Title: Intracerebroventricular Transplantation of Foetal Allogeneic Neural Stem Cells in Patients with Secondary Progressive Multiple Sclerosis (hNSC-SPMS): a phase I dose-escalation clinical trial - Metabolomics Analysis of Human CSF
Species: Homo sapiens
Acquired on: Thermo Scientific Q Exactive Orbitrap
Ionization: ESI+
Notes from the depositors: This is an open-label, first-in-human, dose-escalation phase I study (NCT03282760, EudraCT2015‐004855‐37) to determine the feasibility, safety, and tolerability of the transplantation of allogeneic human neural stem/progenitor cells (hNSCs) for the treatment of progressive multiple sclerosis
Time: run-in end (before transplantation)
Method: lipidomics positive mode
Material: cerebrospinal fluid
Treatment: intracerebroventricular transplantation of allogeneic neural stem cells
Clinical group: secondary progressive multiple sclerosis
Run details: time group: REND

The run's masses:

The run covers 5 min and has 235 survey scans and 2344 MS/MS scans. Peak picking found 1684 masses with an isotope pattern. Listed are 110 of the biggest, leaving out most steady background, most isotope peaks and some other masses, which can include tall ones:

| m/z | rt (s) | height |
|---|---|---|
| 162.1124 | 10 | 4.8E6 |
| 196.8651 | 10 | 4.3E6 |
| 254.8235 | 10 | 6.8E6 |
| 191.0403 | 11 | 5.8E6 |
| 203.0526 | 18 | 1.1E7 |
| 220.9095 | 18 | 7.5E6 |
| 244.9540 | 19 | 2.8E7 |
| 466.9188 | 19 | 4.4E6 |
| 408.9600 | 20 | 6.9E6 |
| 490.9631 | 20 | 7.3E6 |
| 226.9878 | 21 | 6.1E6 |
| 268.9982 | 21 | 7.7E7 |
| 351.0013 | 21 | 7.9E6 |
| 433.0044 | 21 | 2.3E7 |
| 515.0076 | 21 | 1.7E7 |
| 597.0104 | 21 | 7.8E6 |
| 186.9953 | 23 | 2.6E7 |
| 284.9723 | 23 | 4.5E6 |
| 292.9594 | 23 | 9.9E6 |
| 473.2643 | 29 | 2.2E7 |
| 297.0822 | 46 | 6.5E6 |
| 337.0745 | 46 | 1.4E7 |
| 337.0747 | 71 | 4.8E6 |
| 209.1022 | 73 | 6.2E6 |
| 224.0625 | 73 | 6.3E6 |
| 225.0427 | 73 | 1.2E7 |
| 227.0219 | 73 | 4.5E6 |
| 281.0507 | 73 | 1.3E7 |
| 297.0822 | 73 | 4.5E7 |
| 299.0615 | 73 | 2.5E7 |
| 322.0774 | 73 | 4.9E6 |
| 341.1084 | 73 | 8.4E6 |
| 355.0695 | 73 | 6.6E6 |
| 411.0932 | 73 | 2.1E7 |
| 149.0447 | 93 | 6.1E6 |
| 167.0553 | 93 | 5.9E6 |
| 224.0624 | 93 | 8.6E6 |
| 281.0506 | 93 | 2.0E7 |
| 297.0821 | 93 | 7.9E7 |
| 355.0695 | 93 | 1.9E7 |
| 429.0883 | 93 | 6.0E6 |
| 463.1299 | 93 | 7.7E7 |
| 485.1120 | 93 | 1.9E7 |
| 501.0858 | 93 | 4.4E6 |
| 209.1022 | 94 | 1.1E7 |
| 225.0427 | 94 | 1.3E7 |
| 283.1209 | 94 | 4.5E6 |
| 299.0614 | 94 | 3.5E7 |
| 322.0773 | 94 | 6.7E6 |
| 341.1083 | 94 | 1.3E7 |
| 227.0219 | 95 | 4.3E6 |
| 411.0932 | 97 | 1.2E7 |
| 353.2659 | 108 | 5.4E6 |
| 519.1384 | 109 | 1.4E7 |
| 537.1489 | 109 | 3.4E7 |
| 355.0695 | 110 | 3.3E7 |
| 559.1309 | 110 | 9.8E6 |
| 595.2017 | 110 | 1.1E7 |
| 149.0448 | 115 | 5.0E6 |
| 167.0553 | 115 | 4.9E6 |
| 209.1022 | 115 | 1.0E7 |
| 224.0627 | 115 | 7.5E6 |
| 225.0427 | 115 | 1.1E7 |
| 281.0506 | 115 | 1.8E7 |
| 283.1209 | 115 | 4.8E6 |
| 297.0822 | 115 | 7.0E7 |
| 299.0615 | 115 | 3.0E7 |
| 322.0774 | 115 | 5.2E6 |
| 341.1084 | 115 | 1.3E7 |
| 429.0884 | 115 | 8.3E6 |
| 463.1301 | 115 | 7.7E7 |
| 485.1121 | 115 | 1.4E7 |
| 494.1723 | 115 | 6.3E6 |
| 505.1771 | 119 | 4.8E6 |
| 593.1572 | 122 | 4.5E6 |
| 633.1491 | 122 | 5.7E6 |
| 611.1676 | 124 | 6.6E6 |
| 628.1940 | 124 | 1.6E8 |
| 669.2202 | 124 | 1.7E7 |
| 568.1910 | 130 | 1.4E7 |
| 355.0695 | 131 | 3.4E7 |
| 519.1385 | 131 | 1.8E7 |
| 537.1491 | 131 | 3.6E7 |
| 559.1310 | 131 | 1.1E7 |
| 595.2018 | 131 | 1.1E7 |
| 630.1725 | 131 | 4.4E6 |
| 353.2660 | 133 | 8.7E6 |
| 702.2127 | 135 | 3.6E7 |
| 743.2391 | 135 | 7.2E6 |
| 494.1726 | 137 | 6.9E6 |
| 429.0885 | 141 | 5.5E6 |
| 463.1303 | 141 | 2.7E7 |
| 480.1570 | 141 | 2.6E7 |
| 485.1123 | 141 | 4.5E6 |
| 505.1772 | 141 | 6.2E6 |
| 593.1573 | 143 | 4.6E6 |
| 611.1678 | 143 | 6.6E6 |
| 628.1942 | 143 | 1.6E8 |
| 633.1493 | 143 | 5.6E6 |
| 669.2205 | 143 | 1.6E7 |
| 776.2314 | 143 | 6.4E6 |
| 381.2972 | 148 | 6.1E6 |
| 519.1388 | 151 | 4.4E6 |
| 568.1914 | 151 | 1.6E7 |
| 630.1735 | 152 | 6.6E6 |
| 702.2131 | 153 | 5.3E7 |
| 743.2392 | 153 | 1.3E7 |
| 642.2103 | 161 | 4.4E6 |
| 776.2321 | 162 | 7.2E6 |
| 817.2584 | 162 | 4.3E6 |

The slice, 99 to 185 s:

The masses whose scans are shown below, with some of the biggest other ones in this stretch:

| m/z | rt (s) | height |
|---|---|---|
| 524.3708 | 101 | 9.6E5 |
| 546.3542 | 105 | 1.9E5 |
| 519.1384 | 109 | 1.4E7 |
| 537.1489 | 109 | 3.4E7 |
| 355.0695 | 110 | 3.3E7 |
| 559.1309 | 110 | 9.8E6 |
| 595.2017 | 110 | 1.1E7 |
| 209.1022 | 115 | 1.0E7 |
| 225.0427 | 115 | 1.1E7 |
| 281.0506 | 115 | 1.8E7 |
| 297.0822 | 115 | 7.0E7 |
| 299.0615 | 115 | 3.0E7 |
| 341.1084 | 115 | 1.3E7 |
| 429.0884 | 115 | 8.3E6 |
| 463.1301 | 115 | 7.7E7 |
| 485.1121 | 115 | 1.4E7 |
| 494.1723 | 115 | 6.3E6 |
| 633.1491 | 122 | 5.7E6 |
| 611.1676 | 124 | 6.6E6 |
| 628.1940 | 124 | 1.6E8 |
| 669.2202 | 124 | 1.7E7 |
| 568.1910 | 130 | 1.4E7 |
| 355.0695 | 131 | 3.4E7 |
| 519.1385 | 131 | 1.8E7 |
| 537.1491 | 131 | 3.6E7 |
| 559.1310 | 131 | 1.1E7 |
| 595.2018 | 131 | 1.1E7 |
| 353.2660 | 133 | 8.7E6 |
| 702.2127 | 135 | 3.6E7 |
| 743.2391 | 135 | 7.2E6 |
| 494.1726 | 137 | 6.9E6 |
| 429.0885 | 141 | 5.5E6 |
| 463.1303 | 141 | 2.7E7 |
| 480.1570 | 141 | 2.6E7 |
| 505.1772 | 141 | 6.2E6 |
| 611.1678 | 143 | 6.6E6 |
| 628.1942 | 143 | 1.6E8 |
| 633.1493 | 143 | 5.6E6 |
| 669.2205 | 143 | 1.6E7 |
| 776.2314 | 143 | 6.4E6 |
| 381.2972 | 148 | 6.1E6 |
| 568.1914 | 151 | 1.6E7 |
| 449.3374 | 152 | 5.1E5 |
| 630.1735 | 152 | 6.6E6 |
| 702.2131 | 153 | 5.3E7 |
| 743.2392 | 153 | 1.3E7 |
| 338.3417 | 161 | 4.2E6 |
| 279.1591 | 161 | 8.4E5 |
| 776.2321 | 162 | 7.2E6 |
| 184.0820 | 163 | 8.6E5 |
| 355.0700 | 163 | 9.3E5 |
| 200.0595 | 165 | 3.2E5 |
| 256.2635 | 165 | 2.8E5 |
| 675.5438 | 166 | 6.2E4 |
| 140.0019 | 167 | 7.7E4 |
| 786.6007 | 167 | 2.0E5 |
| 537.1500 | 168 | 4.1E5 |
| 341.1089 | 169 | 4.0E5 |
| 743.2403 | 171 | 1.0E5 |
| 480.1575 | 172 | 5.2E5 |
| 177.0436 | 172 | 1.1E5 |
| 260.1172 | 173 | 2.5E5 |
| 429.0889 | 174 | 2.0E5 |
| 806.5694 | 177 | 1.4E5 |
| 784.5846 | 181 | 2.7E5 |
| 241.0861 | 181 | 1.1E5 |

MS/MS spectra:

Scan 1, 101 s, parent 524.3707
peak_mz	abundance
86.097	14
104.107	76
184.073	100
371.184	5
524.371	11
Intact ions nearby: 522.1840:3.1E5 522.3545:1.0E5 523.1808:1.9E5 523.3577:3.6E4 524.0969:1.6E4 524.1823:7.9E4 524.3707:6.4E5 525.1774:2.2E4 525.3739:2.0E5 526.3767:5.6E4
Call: Fragments are those of a lysophosphatidylcholine. Mass fits LPC 18:0, C26H54NO7P, as [M+H]+. The spectrum gives chain length, not branching or attachment site.
Assigned peaks: 524.371: C26H55NO7P+ precursor; 184.073: C5H15NO4P+; 104.107: C5H14NO+; 86.097: C5H12N+

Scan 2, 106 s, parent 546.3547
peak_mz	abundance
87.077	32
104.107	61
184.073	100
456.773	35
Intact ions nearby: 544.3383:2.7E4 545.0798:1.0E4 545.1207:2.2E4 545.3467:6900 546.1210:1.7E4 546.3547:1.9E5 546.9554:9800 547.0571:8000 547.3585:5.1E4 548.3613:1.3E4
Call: Ion formula probably C26H54NNaO7P+. This ion alone may not settle the call.
Assigned peaks: 104.107: C5H14NO+

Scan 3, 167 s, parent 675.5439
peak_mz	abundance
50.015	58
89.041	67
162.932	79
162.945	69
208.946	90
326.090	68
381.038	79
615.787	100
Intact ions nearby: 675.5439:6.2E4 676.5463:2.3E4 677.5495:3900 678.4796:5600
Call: Ion formula probably C37H76N2O6P+. Some main peaks are unassigned, so the spectrum may be mixed.

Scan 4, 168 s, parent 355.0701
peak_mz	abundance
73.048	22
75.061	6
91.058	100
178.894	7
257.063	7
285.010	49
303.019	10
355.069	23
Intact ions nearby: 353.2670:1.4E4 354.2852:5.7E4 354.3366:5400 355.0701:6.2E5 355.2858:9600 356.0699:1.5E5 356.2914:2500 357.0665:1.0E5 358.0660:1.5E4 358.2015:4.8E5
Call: Reads as siloxane background ion.

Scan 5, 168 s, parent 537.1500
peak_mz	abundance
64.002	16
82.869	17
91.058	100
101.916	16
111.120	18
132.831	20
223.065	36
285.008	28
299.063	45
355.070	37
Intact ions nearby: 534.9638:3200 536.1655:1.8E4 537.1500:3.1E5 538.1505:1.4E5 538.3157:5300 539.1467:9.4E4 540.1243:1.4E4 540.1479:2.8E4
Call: Reads as siloxane background ion.

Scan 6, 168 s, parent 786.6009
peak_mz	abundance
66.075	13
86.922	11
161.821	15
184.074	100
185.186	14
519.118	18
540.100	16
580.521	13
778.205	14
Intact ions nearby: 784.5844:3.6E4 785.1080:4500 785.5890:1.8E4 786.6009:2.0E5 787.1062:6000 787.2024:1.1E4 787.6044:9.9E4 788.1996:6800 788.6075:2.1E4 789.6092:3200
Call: Lipid: PC 36:2 (C44H84NO8P, [M+H]+).
Assigned peaks: 184.074: C5H15NO4P+

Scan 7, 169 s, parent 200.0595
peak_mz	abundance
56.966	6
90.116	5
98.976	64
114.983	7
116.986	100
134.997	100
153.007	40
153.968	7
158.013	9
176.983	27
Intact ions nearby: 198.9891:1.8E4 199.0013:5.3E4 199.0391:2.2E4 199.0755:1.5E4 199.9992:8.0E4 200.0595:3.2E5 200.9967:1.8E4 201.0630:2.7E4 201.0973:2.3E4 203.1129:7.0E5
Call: Probably not a sample metabolite as such: calcium adduct ion, CaC8H13N2Na+.

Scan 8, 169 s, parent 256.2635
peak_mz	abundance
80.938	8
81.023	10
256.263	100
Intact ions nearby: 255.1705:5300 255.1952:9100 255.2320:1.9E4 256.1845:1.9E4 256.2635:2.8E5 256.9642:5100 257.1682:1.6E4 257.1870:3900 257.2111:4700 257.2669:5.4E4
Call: Composition C16H34NO+; not identified further. A better scan would help confirm this.

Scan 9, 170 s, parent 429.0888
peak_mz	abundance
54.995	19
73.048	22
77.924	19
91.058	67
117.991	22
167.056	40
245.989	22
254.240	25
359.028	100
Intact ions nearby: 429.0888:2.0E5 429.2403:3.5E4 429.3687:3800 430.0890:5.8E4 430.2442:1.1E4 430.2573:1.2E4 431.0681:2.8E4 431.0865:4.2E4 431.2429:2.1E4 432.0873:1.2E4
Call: Reads as siloxane background ion. A better scan would help confirm this.

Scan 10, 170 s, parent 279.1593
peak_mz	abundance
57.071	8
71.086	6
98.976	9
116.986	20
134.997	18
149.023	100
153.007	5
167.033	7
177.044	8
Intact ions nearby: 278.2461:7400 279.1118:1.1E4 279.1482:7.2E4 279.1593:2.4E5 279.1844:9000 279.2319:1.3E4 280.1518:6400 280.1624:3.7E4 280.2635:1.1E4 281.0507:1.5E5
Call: Tentatively MEHP, CCCCC(CC)COC(=O)c1ccccc1C(=O)O (C16H22O4, [M+H]+). Likely class: Benzene and substituted derivatives.
Ranked candidates for C16H22O4 [M+H]+: MEHP, CCCCC(CC)COC(=O)c1ccccc1C(=O)O (55%); Dibutyl phthalate, CCCCOC(=O)c1ccccc1C(=O)OCCCC (8%); Octyl hydrogen phthalate, CCCCCCCCOC(=O)c1ccccc1C(=O)O (6%); Diisobutyl phthalate, CC(C)COC(=O)c1ccccc1C(=O)OCC(C)C (4%); something else (27%)
Assigned peaks: 149.023: C8H5O3+; 71.086: C5H11+; 57.071: C4H9+

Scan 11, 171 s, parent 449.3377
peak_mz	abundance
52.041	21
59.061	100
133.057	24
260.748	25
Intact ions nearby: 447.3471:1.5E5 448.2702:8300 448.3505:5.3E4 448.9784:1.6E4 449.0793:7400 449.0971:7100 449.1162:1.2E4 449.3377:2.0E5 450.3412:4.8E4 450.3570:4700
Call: Ion formula probably C26H45N2O4+. A better scan would help confirm this.
Assigned peaks: 59.061: C2H7N2+

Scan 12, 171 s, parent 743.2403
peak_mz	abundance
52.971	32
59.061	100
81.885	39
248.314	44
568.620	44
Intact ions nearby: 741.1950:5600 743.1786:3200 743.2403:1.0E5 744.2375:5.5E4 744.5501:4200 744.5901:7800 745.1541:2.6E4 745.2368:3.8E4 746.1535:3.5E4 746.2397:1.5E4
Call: Ion formula probably C33H43O19+. A better scan would help confirm this. Some main peaks are unassigned, so the spectrum may be mixed.

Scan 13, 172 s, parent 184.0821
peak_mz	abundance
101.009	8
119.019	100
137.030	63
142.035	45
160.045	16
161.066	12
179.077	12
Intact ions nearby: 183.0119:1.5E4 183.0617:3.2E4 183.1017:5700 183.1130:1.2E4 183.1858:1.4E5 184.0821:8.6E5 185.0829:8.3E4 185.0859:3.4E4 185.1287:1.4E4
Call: Probably not a sample metabolite as such: magnesium adduct ion, MgC7H14NO3+.

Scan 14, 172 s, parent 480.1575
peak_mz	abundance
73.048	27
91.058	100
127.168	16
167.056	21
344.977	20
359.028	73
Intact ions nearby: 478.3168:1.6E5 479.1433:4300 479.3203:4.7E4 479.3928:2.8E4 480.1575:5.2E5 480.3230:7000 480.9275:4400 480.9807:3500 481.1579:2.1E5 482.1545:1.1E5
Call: Reads as siloxane background ion.

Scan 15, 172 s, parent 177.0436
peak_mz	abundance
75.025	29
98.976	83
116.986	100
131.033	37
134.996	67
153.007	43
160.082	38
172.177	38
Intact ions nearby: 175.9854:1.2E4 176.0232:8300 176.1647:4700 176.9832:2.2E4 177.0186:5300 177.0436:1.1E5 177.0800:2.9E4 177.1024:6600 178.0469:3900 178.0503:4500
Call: Probably not a sample metabolite as such: calcium adduct ion, CaC5H13O4+.

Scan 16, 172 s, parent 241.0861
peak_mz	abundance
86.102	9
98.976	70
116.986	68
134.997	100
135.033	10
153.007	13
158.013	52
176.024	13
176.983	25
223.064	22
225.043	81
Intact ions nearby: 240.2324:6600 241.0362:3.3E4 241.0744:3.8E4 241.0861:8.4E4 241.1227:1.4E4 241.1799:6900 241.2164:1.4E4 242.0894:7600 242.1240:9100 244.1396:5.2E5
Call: Probably not a sample metabolite as such: calcium adduct ion, CaC9H17N2O3+. The spectrum may be mixed.

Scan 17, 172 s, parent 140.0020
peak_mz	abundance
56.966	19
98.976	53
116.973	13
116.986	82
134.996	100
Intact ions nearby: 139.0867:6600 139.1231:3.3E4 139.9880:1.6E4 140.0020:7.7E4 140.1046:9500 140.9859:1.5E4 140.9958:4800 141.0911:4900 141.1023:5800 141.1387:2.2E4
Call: Reads as inorganic or metal-containing ion.

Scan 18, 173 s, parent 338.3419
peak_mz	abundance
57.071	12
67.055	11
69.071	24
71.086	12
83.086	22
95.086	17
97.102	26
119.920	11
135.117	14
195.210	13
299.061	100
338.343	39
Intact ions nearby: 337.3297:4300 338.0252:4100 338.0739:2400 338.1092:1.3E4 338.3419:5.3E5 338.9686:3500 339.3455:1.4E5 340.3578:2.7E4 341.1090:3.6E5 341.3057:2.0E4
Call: Composition C22H44NO+; not identified further.
Assigned peaks: 338.343: C22H44NO+ precursor; 135.117: C10H15+; 97.102: C7H13+; 95.086: C7H11+; 83.086: C6H11+; 71.086: C5H11+; 69.071: C5H9+; 67.055: C5H7+; 57.071: C4H9+

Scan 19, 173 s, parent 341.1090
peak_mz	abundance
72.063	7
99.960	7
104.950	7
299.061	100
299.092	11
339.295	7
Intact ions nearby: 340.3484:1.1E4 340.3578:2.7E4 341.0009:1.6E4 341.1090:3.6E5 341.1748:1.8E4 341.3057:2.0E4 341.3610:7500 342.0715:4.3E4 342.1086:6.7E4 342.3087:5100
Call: Reads as siloxane background ion. A better scan would help confirm this.

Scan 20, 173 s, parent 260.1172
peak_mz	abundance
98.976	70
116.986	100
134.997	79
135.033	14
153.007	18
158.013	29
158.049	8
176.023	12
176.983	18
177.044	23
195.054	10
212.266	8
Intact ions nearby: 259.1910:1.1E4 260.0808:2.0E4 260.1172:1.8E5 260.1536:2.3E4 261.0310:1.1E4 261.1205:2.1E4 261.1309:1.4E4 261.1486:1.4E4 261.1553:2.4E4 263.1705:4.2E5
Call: Probably not a sample metabolite as such: calcium adduct ion, CaC10H22NO4+.

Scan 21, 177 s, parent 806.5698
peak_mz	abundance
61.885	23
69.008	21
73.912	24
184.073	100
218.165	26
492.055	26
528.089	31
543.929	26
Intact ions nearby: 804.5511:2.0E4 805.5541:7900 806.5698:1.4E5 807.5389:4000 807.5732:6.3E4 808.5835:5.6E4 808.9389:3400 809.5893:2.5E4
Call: PC 38:6, C46H80NO8P, [M+H]+; phosphatidylcholine by its class-specific fragments.
Assigned peaks: 184.073: C5H15NO4P+

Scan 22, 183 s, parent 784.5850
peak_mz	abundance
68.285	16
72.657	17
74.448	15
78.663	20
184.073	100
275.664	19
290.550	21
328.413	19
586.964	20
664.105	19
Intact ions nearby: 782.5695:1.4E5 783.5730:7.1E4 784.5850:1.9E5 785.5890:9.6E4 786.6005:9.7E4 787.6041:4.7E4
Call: C44H83NO8P+; most likely C44H82NO8P as [M+H]+. No structure assigned. Some main peaks are unassigned, so the spectrum may be mixed.

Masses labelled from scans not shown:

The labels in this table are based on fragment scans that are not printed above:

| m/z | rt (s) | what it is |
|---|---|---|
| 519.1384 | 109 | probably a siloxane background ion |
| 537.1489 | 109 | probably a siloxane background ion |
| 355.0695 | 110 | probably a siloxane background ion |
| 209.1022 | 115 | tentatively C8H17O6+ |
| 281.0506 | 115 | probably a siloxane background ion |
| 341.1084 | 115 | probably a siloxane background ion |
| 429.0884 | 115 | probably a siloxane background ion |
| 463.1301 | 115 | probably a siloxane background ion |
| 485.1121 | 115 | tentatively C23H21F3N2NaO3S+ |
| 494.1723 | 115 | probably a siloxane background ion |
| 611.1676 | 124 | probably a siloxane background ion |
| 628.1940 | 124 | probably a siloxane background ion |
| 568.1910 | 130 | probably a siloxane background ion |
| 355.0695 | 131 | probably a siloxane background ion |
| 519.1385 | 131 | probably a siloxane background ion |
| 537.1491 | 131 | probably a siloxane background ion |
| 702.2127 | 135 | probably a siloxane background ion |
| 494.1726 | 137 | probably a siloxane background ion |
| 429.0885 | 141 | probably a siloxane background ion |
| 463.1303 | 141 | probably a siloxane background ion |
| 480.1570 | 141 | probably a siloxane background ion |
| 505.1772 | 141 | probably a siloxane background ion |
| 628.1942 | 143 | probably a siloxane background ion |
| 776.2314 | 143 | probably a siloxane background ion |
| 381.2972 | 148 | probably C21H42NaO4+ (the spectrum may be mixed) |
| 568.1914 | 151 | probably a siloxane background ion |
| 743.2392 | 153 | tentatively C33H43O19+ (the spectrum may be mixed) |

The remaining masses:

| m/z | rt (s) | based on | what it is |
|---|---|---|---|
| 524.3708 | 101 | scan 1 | LPC 18:0, C26H54NO7P [M+H]+ |
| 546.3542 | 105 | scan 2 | tentatively C26H54NNaO7P+ |
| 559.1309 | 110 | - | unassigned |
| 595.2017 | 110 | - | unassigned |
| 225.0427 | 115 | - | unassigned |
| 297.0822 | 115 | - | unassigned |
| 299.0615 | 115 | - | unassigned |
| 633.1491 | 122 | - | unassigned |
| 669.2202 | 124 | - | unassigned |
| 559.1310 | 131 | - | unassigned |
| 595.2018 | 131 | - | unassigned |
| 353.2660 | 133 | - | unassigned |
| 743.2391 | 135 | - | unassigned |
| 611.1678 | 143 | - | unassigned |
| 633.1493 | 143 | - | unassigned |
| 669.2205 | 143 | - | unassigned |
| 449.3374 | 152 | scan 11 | tentatively C26H45N2O4+ |
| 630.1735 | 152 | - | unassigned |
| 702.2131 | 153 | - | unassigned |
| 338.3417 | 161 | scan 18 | C22H44NO+ |
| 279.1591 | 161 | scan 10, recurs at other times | tentatively MEHP, C16H22O4 [M+H]+, usually a lab contaminant (perhaps background, or a peak's tail) |
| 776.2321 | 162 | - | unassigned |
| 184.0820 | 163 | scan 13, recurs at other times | probably a magnesium adduct ion (perhaps background, or a peak's tail) |
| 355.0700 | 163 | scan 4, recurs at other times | probably a siloxane background ion (perhaps background, or a peak's tail) |
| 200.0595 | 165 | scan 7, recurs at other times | probably a calcium adduct ion (perhaps background, or a peak's tail) |
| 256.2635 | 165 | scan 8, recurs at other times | probably C16H34NO+ (perhaps background, or a peak's tail) |
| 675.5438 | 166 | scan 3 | tentatively C37H76N2O6P+ (the spectrum may be mixed) |
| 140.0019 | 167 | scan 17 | probably an inorganic or metal-containing ion |
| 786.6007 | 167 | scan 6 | PC 36:2, C44H84NO8P [M+H]+ |
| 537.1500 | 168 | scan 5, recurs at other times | probably a siloxane background ion (perhaps background, or a peak's tail) |
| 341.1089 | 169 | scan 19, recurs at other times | probably a siloxane background ion (perhaps background, or a peak's tail) |
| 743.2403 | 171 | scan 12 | tentatively C33H43O19+ (the spectrum may be mixed) |
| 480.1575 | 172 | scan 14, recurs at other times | probably a siloxane background ion (perhaps background, or a peak's tail) |
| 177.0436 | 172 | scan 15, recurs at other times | probably a calcium adduct ion (perhaps background, or a peak's tail) |
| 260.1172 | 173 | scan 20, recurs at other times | probably a calcium adduct ion (perhaps background, or a peak's tail) |
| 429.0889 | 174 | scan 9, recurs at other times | probably a siloxane background ion (perhaps background, or a peak's tail) |
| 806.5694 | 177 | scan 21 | PC 38:6, C46H80NO8P [M+H]+ |
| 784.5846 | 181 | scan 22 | probably C44H82NO8P [M+H]+ (the spectrum may be mixed) |
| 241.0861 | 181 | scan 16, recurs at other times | probably a calcium adduct ion (perhaps background, or a peak's tail) |